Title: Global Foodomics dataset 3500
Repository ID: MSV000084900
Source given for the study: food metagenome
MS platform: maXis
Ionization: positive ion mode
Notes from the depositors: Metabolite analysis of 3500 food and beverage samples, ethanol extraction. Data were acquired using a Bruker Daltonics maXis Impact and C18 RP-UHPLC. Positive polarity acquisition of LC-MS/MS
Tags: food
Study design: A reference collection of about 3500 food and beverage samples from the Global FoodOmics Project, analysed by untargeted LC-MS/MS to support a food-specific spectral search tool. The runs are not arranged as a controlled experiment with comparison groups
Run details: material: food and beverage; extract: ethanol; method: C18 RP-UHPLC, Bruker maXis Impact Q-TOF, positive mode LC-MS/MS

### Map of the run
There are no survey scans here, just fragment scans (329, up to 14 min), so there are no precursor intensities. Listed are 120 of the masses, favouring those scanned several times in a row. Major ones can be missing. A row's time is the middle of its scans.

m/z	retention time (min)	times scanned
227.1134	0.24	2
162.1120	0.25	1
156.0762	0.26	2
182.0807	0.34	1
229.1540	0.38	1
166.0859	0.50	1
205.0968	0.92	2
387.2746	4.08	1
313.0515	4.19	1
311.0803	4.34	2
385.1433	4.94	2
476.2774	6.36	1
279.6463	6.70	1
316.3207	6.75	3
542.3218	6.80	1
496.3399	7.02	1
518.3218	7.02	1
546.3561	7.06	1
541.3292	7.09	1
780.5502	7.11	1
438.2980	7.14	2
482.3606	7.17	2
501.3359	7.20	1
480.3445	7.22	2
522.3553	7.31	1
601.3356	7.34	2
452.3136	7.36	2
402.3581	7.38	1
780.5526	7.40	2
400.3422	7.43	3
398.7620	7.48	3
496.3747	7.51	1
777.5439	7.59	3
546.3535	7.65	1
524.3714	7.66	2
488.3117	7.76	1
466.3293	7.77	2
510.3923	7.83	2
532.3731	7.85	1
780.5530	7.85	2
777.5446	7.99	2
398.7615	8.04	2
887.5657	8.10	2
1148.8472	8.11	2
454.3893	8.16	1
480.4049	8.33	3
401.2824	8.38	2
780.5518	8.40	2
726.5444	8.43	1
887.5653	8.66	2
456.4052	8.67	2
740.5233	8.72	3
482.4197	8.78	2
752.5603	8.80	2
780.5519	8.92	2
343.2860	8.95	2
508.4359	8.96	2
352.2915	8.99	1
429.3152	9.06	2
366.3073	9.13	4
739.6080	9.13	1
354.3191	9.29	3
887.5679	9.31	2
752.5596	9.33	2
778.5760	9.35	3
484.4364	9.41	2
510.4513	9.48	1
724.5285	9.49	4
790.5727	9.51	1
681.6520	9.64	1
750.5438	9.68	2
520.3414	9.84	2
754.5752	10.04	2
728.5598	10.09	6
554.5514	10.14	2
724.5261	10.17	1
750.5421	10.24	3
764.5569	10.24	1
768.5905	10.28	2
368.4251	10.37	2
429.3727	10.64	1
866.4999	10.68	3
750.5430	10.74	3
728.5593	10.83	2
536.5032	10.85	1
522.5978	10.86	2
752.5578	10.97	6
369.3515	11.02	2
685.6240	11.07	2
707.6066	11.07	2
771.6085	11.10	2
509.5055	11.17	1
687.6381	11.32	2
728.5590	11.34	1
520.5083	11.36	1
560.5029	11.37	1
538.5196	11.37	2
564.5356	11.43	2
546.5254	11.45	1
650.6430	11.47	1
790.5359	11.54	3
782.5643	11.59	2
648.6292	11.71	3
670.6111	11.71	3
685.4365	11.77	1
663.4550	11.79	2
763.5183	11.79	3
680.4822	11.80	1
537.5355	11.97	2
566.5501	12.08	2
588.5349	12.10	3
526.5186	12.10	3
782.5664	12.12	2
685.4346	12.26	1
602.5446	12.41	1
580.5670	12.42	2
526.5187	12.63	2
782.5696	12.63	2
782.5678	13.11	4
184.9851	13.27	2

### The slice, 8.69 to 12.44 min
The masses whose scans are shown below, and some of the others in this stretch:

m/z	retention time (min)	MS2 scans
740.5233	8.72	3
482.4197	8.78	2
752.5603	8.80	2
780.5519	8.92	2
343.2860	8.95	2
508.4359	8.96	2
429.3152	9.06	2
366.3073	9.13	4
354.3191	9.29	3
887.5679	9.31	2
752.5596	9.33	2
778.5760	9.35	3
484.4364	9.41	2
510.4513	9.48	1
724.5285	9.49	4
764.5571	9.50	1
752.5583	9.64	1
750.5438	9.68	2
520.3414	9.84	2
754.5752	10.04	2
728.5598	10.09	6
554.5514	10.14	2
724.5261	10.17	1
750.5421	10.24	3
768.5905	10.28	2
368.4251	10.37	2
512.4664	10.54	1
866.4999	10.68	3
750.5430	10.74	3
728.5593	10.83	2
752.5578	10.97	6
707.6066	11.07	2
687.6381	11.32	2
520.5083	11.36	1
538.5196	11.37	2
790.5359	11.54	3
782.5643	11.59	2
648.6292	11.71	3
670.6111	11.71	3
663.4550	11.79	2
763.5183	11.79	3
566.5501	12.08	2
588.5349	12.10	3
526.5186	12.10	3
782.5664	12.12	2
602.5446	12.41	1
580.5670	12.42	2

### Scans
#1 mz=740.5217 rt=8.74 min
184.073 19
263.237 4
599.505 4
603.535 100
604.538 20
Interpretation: Ion formula probably C41H75NO8P+. Likely class: Glycerophospholipids.
Peaks: 263.237 C18H31O+; 599.505 C39H67O4+; 603.535 C39H71O4+

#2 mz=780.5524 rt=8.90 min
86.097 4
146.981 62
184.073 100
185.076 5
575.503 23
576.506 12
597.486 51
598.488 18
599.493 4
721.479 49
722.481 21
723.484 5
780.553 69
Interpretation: Ion formula probably C42H80NNaO8P+. Likely class: Glycerophospholipids.
Peaks: 86.097 C5H12N+; 146.981 C2H5NaO4P+; 575.503 C37H67O4+; 721.479 C39H71NaO8P+; 780.553 C42H80NNaO8P+ precursor

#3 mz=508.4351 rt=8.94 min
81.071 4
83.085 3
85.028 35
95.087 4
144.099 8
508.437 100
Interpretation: The ion is C31H58NO4+. Likely class: Fatty Acyls. A better scan would help confirm this.
Peaks: 81.071 C6H9+; 83.085 C6H11+; 85.028 C4H5O2+; 508.437 C31H58NO4+ precursor

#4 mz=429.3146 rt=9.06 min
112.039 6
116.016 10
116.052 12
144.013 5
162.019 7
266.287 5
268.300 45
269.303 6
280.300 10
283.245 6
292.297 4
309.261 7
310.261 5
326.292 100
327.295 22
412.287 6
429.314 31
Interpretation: C23H45N2O3S+; most likely C23H44N2O3S as [M+H]+. No structure assigned. Likely class: Carboxylic acids and derivatives.
Structure candidates for C23H44N2O3S [M+H]+, most likely first: CCCCCCCCCCCCCCCCCC1NC(C(=O)NCC(=O)O)CS1 (in silico) (0.10); CCCCCCCCC=CCCCCCCCCNC(CS)C(=O)NCC(=O)O (in silico) (0.07); none of these (0.83)
Peaks: 112.039 C5H6NO2+; 116.016 C4H6NOS+; 116.052 C5H10NS+; 268.300 C18H38N+; 280.300 C19H38N+; 283.245 C18H35S+; 309.261 C20H37S+; 412.287 C23H42NO3S+; 429.314 C23H45N2O3S+ precursor

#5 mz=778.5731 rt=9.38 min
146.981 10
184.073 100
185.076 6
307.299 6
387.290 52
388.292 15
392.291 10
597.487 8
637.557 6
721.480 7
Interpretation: Ion formula probably C45H81NO7P+. Likely class: Glycerophospholipids.
Peaks: 307.299 C21H39O+; 387.290 C25H39O3+; 392.291 C20H43NO4P+; 637.557 C43H73O3+

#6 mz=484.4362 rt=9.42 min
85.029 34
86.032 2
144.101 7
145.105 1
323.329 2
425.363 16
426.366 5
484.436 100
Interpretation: Fragments are those of a acylcarnitine. Mass fits CAR 22:0, C29H57NO4, as [M+H]+.
Peaks: 85.029 C4H5O2+; 144.101 C7H14NO2+; 323.329 C22H43O+; 425.363 C26H49O4+; 484.436 C29H58NO4+ precursor

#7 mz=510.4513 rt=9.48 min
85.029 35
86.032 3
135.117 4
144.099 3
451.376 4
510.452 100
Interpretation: The ion is C31H60NO4+. Likely class: Fatty Acyls.
Peaks: 85.029 C4H5O2+; 135.117 C10H15+; 451.376 C28H51O4+; 510.452 C31H60NO4+ precursor

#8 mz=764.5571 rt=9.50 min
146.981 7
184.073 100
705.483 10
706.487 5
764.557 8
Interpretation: Ion formula probably C42H80NNaO7P+.
Peaks: 146.981 C2H5NaO4P+; 705.483 C39H71NaO7P+; 764.557 C42H80NNaO7P+ precursor

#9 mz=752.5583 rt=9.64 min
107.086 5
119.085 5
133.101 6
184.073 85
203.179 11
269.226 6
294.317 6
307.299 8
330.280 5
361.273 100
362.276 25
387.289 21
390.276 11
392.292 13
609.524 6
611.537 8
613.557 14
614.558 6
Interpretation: The ion is C43H79NO7P+. Likely class: Glycerophospholipids.
Peaks: 107.086 C8H11+; 119.085 C9H11+; 133.101 C10H13+; 203.179 C15H23+; 269.226 C20H29+; 307.299 C21H39O+; 361.273 C23H37O3+; 387.289 C25H39O3+; 390.276 C20H41NO4P+; 611.537 C41H71O3+; 613.557 C41H73O3+

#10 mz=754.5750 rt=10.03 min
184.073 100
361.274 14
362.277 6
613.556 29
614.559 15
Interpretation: The ion is C43H81NO7P+. Likely class: Glycerophospholipids.
Peaks: 361.274 C23H37O3+; 613.556 C41H73O3+

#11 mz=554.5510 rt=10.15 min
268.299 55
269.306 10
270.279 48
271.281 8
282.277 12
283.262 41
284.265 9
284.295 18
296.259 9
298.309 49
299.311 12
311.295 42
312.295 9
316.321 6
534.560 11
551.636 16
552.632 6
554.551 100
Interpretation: The ion is C35H72NO3+.
Peaks: 268.299 C18H38N+; 270.279 C17H36NO+; 282.277 C18H36NO+; 283.262 C18H35O2+; 284.295 C18H38NO+; 296.259 C18H34NO2+; 298.309 C19H40NO+; 311.295 C20H39O2+; 316.321 C19H42NO2+; 554.551 C35H72NO3+ precursor

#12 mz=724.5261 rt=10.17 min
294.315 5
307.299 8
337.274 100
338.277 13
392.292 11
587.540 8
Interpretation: [M+H]+ of PE O-36:5, C41H74NO7P.
Peaks: 294.315 C20H40N+; 307.299 C21H39O+; 337.274 C21H37O3+; 587.540 C39H71O3+

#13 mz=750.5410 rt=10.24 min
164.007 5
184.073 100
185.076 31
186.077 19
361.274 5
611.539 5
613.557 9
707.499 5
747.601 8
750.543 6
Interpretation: The ion is C41H78NNaO7P+. Likely class: Glycerophospholipids. Another ion of the same compound would help confirm this.
Peaks: 164.007 C2H8NNaO4P+; 361.274 C23H37O3+; 707.499 C39H73NaO7P+; 750.543 C41H78NNaO7P+ precursor

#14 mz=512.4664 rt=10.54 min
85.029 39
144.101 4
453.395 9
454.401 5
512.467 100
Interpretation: The ion is C31H62NO4+. Likely class: Fatty Acyls.
Peaks: 85.029 C4H5O2+; 453.395 C28H53O4+; 512.467 C31H62NO4+ precursor

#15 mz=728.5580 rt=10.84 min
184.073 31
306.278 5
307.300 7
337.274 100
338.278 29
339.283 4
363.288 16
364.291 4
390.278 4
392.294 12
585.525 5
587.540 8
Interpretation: The ion is C41H79NO7P+. Likely class: Glycerophospholipids.
Peaks: 306.278 C20H36NO+; 307.300 C21H39O+; 337.274 C21H37O3+; 363.288 C23H39O3+; 392.294 C27H38NO+; 585.525 C39H69O3+; 587.540 C39H71O3+

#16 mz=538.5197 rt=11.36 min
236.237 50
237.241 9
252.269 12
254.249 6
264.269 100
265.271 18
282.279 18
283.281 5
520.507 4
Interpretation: ceramide; Cer 34:1;O2; C34H67NO3; [M+H]+. Only the total of carbons and double bonds is known.
Peaks: 236.237 C16H30N+; 252.269 C17H34N+; 264.269 C18H34N+; 282.279 C18H36NO+; 520.507 C34H66NO2+

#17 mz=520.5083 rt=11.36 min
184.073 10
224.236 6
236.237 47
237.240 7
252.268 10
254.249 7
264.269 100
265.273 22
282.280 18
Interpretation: Appears at about the same time as scan 16, and together they fit one molecule, C34H67NO3, as [M+H]+ there and [M+H-H2O]+ here. Fragments are those of a ceramide. Mass fits Cer 34:1;O2, C34H67NO3, as [M+H-H2O]+. Sum composition; the individual chains are not resolved.
Peaks: 224.236 C15H30N+; 236.237 C16H30N+; 252.268 C17H34N+; 254.249 C16H32NO+; 264.269 C18H34N+; 282.280 C18H36NO+

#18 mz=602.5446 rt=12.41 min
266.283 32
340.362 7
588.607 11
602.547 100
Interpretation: Probably Cer 37:1;O2, C37H73NO3, as [M+Na]+. Another ion of the same compound would help confirm this.
Peaks: 266.283 C18H36N+; 602.547 C37H73NNaO3+ precursor

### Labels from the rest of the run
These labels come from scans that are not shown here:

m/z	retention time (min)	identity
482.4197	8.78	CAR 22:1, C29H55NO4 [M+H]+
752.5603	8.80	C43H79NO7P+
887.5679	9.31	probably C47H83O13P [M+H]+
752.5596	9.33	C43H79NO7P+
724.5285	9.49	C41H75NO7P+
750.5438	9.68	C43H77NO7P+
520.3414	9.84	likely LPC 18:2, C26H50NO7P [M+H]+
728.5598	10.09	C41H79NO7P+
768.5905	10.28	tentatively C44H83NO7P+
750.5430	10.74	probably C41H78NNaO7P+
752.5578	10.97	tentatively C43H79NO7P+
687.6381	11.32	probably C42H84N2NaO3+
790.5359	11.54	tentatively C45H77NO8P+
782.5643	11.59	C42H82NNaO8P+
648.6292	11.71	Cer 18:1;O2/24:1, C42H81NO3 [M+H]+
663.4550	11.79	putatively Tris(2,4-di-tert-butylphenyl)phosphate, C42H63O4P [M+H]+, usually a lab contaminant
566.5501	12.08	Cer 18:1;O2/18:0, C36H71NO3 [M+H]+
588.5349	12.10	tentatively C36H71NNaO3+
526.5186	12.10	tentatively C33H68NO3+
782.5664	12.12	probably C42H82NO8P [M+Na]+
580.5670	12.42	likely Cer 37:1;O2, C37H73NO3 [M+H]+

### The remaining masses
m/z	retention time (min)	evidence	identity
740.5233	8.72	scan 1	tentatively C41H75NO8P+
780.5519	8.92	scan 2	tentatively C42H80NNaO8P+
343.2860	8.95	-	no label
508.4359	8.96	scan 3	probably C31H58NO4+
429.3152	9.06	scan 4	probably C23H44N2O3S [M+H]+
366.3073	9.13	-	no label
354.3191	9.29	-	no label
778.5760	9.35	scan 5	tentatively C45H81NO7P+
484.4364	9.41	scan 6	CAR 22:0, C29H57NO4 [M+H]+
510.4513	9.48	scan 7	C31H60NO4+
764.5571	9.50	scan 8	tentatively C42H80NNaO7P+
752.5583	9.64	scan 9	C43H79NO7P+
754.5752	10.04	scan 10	C43H81NO7P+
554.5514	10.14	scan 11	C35H72NO3+
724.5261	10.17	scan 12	PE O-36:5, C41H74NO7P [M+H]+
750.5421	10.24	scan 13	probably C41H78NNaO7P+
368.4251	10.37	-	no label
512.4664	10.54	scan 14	C31H62NO4+
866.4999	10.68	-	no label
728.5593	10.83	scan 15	C41H79NO7P+
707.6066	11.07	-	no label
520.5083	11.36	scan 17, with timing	probably [M+H-H2O]+ of the molecule that gives 538.5196 (Cer 34:1;O2)
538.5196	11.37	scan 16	Cer 34:1;O2, C34H67NO3 [M+H]+
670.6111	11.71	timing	probably [M+Na]+ of the molecule that gives 648.6292 (Cer 18:1;O2/24:1)
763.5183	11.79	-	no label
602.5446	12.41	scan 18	likely Cer 37:1;O2, C37H73NO3 [M+Na]+

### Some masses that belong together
- At 11.37 min, 2 masses probably come from one molecule, Cer 34:1;O2 (C34H67NO3): 538.5196 [M+H]+ and 520.5083 [M+H-H2O]+.
- At 11.71 min, 2 masses probably come from one molecule, Cer 18:1;O2/24:1 (C42H81NO3): 648.6292 [M+H]+ and 670.6111 [M+Na]+.